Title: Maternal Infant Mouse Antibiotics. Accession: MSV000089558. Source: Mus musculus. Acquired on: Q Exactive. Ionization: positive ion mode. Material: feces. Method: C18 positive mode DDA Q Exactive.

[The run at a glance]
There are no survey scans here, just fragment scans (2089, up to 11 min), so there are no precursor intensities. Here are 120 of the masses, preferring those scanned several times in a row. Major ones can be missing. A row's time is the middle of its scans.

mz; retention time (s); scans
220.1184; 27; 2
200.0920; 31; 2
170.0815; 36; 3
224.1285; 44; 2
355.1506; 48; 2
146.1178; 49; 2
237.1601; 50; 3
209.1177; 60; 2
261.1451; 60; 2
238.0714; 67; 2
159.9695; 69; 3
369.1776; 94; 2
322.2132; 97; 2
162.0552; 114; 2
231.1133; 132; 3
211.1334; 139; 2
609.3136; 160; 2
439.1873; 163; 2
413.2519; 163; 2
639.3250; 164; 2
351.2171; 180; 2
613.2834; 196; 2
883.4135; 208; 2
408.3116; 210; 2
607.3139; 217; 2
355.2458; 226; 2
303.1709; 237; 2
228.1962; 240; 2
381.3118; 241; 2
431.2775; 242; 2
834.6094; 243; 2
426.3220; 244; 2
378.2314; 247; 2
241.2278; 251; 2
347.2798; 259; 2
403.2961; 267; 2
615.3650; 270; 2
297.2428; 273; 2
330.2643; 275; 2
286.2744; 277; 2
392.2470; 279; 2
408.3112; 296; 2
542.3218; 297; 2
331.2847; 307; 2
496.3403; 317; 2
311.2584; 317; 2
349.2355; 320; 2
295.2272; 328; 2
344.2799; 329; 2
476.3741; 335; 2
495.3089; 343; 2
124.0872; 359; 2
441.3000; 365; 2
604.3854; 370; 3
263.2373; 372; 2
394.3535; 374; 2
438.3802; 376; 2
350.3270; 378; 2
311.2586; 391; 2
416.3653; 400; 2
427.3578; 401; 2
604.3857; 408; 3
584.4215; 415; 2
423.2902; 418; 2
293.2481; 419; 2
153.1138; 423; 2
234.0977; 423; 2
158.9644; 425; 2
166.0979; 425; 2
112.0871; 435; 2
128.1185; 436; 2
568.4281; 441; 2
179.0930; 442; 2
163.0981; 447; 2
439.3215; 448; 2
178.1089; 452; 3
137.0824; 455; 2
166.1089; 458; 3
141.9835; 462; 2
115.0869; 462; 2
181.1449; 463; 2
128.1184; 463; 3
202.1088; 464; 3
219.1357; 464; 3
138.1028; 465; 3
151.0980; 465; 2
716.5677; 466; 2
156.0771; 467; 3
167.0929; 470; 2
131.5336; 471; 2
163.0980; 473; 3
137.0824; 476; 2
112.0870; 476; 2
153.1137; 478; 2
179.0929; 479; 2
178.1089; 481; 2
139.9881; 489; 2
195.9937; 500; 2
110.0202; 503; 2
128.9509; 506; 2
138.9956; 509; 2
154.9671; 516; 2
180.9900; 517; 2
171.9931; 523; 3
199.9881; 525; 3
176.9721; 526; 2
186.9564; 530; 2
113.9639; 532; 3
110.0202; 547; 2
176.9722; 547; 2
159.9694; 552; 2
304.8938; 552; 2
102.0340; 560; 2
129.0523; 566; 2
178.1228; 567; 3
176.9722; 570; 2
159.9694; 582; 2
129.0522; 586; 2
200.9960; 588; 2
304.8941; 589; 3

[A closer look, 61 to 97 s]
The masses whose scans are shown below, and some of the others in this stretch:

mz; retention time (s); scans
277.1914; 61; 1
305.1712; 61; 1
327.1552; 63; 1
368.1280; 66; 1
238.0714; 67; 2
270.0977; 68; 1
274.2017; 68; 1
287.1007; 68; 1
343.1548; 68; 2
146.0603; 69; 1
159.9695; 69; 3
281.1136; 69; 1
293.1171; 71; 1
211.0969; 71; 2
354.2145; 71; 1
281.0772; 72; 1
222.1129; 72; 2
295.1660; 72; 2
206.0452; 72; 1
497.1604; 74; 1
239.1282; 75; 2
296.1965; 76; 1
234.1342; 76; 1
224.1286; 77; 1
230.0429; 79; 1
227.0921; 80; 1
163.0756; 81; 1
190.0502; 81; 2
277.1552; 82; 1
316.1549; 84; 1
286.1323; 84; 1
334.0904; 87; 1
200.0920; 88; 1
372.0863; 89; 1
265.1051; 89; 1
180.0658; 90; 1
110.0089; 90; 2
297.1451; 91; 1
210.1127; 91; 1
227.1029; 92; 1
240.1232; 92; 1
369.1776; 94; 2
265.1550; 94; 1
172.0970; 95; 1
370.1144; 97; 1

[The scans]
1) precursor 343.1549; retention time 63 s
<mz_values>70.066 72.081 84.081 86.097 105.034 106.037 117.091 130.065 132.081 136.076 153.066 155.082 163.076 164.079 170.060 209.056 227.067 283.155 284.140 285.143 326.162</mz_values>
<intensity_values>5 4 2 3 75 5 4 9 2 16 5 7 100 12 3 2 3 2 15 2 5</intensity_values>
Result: [M+H]+ of C20H22O5; a weak lead is Di(propylene glycol) dibenzoate, CC(COCC(C)OC(=O)c1ccccc1)OC(=O)c1ccccc1 or something close to it. Confidence 0.64.
Candidates for C20H22O5 [M+H]+, with the chance of each:
Di(propylene glycol) dibenzoate, CC(COCC(C)OC(=O)c1ccccc1)OC(=O)c1ccccc1: 44%
2-(2-benzoyloxypropoxy)propyl benzoate, CC(COC(=O)c1ccccc1)OCC(C)OC(=O)c1ccccc1: 25%
3-(3-benzoyloxypropoxy)propyl benzoate, O=C(OCCCOCCCOC(=O)c1ccccc1)c1ccccc1: 10%
3-(2-benzoyloxypropoxy)propyl benzoate, CC(COCCCOC(=O)c1ccccc1)OC(=O)c1ccccc1: 3%
other: 18%
Peak formulas, by exact mass:
163.076: C10H11O2+
105.034: C7H5O+

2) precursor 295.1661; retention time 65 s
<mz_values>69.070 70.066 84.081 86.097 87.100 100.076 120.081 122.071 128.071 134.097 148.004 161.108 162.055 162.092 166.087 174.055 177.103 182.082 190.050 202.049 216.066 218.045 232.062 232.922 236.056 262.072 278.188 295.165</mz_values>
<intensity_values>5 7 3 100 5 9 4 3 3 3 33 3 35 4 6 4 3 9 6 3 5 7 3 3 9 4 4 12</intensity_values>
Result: [M+H]+ of C15H22N2O4; probably H-Leu-Tyr-OH, CC(C)CC(N)C(=O)NC(Cc1ccc(O)cc1)C(=O)O or a near isomer. Confidence 0.72.
Peak formulas, by exact mass:
295.165: C15H23N2O4+ (precursor)
182.082: C9H12NO3+
166.087: C9H12NO2+
162.055: C9H8NO2+
100.076: C5H10NO+
86.097: C5H12N+
70.066: C4H8N+
69.070: C5H9+

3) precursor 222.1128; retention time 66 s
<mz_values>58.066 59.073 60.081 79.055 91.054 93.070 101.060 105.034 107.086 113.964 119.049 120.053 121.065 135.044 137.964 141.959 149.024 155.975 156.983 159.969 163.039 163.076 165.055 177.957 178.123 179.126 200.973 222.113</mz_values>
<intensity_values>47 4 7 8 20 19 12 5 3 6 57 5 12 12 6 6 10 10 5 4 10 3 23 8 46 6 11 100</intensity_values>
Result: The ion is C12H16NO3+. Confidence 1.00.
Peak formulas, by exact mass:
222.113: C12H16NO3+ (precursor)
178.123: C11H16NO+ (loss of CO2)
165.055: C9H9O3+ (loss of C3H7N)
163.076: C10H11O2+ (loss of C2H5NO)
163.039: C9H7O3+ (loss of C3H9N)
149.024: C8H5O3+ (loss of C4H11N)
135.044: C8H7O2+ (loss of C4H9NO)
121.065: C8H9O+
119.049: C8H7O+
107.086: C8H11+
105.034: C7H5O+
101.060: C5H9O2+
93.070: C7H9+
91.054: C7H7+
79.055: C6H7+
60.081: C3H10N+
58.066: C3H8N+

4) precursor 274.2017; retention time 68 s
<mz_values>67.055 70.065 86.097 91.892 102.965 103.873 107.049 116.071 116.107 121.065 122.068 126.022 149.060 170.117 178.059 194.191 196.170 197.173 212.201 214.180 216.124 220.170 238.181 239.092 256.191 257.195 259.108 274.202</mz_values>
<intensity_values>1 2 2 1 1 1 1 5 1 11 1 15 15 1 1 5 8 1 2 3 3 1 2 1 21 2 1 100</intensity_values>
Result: Ion C14H28NO4+, likely [M+H]+ of C14H27NO4; structure open. Confidence 0.79.
Candidates for C14H27NO4 [M+H]+, with the chance of each:
CC1NC(CCCCCC(O)CC(=O)O)CCC1O (in silico): 12%
CCCC(O)CC1CCCC(CC(O)CC(=O)O)N1 (in silico): 3%
other: 85%
Peak formulas, by exact mass:
274.202: C14H28NO4+ (precursor)
256.191: C14H26NO3+ (loss of H2O)
238.181: C14H24NO2+ (loss of 2 H2O)
220.170: C14H22NO+ (loss of 3 H2O)
216.124: C10H18NO4+ (loss of C4H10)
214.180: C12H24NO2+ (loss of C2H4O2)
212.201: C13H26NO+ (loss of CH2O3)
196.170: C12H22NO+ (loss of C2H6O3)
194.191: C13H24N+ (loss of CH4O4)
170.117: C9H16NO2+
149.060: C9H9O2+
121.065: C8H9O+
116.107: C6H14NO+
116.071: C5H10NO2+
107.049: C7H7O+
86.097: C5H12N+
70.065: C4H8N+
67.055: C5H7+

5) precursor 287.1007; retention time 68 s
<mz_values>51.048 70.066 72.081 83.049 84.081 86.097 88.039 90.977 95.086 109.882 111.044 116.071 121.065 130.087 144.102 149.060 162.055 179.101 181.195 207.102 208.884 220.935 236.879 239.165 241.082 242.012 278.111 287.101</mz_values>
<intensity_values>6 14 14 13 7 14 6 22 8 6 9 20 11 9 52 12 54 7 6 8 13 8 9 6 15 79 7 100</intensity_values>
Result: Ion C13H16N2NaO4+, likely [M+Na]+ of C13H16N2O4; structure open. Confidence 0.77.
Candidates for C13H16N2O4 [M+Na]+, with the chance of each:
4-[(4-acetamidobenzoyl)amino]butanoic acid, CC(=O)Nc1ccc(C(=O)NCCCC(=O)O)cc1 (in silico): 11%
other: 89%
Peak formulas, by exact mass:
287.101: C13H16N2NaO4+ (precursor)
207.102: C12H15O3+ (loss of CHN2NaO)
162.055: C9H8NO2+
149.060: C9H9O2+
144.102: C7H14NO2+
130.087: C6H12NO2+
121.065: C8H9O+
116.071: C5H10NO2+
111.044: C6H7O2+
95.086: C7H11+
88.039: C3H6NO2+
86.097: C5H12N+
84.081: C5H10N+
83.049: C5H7O+
72.081: C4H10N+
70.066: C4H8N+

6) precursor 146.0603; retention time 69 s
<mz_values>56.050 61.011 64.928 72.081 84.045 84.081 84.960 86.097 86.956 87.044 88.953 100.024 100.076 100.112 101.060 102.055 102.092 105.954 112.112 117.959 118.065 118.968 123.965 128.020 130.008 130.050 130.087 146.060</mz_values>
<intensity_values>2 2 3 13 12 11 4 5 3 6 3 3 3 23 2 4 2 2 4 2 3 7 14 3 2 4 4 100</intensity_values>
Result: The ion is C9H8NO+. A better scan would help confirm this.

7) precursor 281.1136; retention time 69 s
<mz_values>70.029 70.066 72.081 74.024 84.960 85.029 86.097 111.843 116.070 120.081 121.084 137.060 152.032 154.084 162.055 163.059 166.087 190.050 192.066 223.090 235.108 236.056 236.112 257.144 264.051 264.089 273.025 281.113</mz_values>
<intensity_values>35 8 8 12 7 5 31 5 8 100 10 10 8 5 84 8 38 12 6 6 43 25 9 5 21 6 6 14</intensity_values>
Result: [M+H]+ of C13H16N2O5; a weak lead is Asp-Phe, NC(CC(=O)O)C(=O)NC(Cc1ccccc1)C(=O)O or something close to it. Confidence 0.66.
Peak formulas, by exact mass:
281.113: C13H17N2O5+ (precursor)
236.056: C11H10NO5+ (loss of C2H7N)
235.108: C12H15N2O3+ (loss of CH2O2)
192.066: C10H10NO3+ (loss of C3H7NO2)
190.050: C10H8NO3+ (loss of C3H9NO2)
166.087: C9H12NO2+
162.055: C9H8NO2+
137.060: C8H9O2+
120.081: C8H10N+
116.070: C5H10NO2+
86.097: C5H12N+
85.029: C4H5O2+
74.024: C2H4NO2+
72.081: C4H10N+
70.066: C4H8N+
70.029: C3H4NO+

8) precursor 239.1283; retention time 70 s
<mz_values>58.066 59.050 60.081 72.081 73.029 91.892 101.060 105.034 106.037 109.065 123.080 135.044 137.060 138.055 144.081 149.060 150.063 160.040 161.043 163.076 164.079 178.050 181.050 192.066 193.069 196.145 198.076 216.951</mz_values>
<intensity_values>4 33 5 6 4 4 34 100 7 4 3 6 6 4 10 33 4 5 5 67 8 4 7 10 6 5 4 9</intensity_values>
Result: Best ion formula, uncertain: C13H19O4+. Confidence 0.71.
Peak formulas, by exact mass:
181.050: C9H9O4+ (loss of C4H10)
163.076: C10H11O2+ (loss of C3H8O2)
149.060: C9H9O2+ (loss of C4H10O2)
137.060: C8H9O2+
135.044: C8H7O2+
105.034: C7H5O+
101.060: C5H9O2+
59.050: C3H7O+

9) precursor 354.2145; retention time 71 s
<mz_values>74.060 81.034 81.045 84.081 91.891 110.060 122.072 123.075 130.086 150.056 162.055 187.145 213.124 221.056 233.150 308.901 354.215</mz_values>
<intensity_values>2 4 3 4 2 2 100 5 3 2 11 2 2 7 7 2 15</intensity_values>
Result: Low-mass fragments fit 122.072 C6H8N3+. Formula candidates: C16H28N5O4+, score 0.15. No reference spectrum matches.

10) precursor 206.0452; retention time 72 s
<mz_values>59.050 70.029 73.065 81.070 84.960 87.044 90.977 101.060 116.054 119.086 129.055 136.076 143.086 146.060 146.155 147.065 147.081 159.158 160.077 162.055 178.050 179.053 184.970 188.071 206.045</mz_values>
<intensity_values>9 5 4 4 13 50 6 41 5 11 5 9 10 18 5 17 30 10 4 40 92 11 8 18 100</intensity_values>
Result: Ion C10H8NO4+, likely [M+H]+ of C10H7NO4; structure open.

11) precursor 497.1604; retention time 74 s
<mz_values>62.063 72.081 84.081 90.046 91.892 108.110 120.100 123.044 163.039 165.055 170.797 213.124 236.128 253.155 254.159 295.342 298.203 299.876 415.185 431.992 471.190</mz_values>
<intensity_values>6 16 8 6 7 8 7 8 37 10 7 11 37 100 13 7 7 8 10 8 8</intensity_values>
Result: Low-mass fragments fit 123.044 C7H7O2+, 84.081 C5H10N+, 72.081 C4H10N+. Formula: undetermined. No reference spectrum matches.

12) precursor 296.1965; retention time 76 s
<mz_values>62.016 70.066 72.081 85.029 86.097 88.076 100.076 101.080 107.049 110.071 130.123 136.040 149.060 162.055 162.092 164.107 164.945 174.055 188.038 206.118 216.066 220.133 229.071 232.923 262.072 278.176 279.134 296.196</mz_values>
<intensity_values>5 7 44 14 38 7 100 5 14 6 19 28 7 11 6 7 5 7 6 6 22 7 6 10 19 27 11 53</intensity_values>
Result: Low-mass fragments fit 164.107 C10H14NO+, 130.123 C7H16NO+, 110.071 C5H8N3+, 107.049 C7H7O+, 100.076 C5H10NO+, 88.076 C4H10NO+, 86.097 C5H12N+, 85.029 C4H5O2+, 72.081 C4H10N+, 70.066 C4H8N+. Often a marker: 86.097 (leucine or isoleucine immonium); isomers are possible. Formula: undetermined. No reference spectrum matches.

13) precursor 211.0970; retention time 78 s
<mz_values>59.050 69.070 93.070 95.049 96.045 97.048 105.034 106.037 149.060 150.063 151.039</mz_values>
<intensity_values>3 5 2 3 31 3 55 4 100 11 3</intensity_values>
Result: Ion C11H15O4+, likely [M+H]+ of C11H14O4; structure open. Confidence 0.97.
Candidates for C11H14O4 [M+H]+, with the chance of each:
2-(2-Hydroxyethoxy)ethyl benzoate, O=C(OCCOCCO)c1ccccc1: 55%
other: 45%
Peak formulas, by exact mass:
149.060: C9H9O2+ (loss of C2H6O2)
105.034: C7H5O+
69.070: C5H9+

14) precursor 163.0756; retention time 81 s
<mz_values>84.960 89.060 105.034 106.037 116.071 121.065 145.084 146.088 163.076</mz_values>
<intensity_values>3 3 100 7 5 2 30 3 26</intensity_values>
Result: The ion is C10H11O2+. Confidence 1.00.
Candidates for C10H10O2 [M+H]+, with the chance of each:
Benzoylacetone, CC(=O)CC(=O)c1ccccc1: 29%
Allyl benzoate, C=CCOC(=O)c1ccccc1: 10%
other: 61%
Peak formulas, by exact mass:
163.076: C10H11O2+ (precursor)
105.034: C7H5O+ (loss of C3H6O)

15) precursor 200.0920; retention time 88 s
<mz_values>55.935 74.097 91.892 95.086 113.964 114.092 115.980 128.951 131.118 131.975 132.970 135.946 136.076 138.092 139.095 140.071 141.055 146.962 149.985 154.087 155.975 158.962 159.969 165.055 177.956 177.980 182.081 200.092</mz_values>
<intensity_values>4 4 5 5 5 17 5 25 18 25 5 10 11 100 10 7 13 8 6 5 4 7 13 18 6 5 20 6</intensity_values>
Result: The ion is C9H14NO4+. A better scan would help confirm this. Confidence 0.97.
Peak formulas, by exact mass:
200.092: C9H14NO4+ (precursor)
182.081: C9H12NO3+ (loss of H2O)
165.055: C9H9O3+ (loss of H2O + NH3)
154.087: C8H12NO2+ (loss of CH2O2)
141.055: C7H9O3+ (loss of C2H5NO)
140.071: C7H10NO2+ (loss of C2H4O2)
138.092: C8H12NO+ (loss of CH2O3)
136.076: C8H10NO+ (loss of CH2O2 + H2O)
114.092: C6H12NO+ (loss of C3H2O3)
95.086: C7H11+

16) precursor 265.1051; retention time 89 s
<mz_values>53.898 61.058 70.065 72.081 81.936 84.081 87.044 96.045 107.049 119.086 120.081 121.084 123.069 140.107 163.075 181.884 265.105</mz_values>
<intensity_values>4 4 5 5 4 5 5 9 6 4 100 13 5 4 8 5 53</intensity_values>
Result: Low-mass fragments fit 120.081 C8H10N+, 107.049 C7H7O+, 96.045 C5H6NO+, 87.044 C4H7O2+, 84.081 C5H10N+, 70.065 C4H8N+. Often a marker: 120.081 (phenylalanine immonium); isomers are possible. Formula: undetermined. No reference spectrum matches.

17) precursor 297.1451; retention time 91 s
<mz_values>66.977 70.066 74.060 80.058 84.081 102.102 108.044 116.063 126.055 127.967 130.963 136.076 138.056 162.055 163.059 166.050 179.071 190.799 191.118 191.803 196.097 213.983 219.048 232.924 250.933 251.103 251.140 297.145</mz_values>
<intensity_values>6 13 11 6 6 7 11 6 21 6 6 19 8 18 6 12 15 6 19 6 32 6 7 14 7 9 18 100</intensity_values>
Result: Best ion formula, uncertain: C14H21N2O5+. Confidence 0.80.
Peak formulas, by exact mass:
297.145: C14H21N2O5+ (precursor)
251.140: C13H19N2O3+ (loss of CH2O2)
251.103: C12H15N2O4+ (loss of C2H6O)
196.097: C10H14NO3+
191.118: C11H15N2O+
179.071: C10H11O3+
166.050: C8H8NO3+
162.055: C9H8NO2+
138.056: C7H8NO2+
136.076: C8H10NO+
126.055: C6H8NO2+
116.063: C9H8+•
108.044: C6H6NO+
84.081: C5H10N+
74.060: C3H8NO+
70.066: C4H8N+

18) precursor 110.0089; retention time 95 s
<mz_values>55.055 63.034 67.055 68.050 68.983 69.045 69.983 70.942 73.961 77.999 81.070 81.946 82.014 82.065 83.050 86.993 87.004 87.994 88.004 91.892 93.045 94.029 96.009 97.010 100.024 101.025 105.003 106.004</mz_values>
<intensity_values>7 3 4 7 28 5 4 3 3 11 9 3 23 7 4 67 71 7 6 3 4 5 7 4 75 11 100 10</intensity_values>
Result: Reads as magnesium adduct ion (MgC3H4NO2+). Confidence 0.96.

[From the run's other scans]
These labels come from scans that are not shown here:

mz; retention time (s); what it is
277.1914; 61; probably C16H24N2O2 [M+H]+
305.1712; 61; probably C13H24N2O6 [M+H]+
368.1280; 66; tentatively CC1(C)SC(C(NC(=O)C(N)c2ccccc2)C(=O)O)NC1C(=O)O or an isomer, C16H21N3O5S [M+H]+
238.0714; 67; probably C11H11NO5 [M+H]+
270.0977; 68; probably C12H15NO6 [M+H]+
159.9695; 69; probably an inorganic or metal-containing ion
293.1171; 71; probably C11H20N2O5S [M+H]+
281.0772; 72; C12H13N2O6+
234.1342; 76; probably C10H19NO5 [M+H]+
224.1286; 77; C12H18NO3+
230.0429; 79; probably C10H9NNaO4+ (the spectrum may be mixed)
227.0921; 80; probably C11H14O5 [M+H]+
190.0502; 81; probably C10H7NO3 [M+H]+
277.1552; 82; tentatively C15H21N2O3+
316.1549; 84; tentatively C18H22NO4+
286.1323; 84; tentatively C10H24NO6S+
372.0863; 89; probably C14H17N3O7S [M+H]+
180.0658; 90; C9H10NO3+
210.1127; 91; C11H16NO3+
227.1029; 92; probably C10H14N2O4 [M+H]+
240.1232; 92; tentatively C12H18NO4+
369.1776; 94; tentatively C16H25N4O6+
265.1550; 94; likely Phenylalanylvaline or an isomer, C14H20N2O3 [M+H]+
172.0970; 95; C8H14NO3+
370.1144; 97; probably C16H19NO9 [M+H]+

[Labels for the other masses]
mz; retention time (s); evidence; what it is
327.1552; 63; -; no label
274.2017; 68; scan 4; probably C14H27NO4 [M+H]+
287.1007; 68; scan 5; probably C13H16N2O4 [M+Na]+
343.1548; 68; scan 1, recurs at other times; tentatively Di(propylene glycol) dibenzoate or an isomer, C20H22O5 [M+H]+, usually a lab contaminant (perhaps background, or a peak's tail)
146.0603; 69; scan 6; probably C9H8NO+
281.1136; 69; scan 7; tentatively Asp-Phe or an isomer, C13H16N2O5 [M+H]+
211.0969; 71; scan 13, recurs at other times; probably C11H14O4 [M+H]+ (perhaps background, or a peak's tail)
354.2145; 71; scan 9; no label
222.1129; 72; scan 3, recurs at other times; C12H16NO3+ (perhaps background, or a peak's tail)
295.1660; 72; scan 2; likely H-Leu-Tyr-OH or an isomer, C15H22N2O4 [M+H]+
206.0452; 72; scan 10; probably C10H7NO4 [M+H]+
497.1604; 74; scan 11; no label
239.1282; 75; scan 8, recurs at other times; tentatively C13H19O4+ (perhaps background, or a peak's tail)
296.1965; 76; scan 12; no label
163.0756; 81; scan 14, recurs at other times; C10H11O2+ (perhaps background, or a peak's tail)
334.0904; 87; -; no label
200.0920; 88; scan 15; probably C9H14NO4+
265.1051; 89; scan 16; no label
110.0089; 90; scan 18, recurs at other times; probably a magnesium adduct ion (perhaps background, or a peak's tail)
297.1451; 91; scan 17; tentatively C14H21N2O5+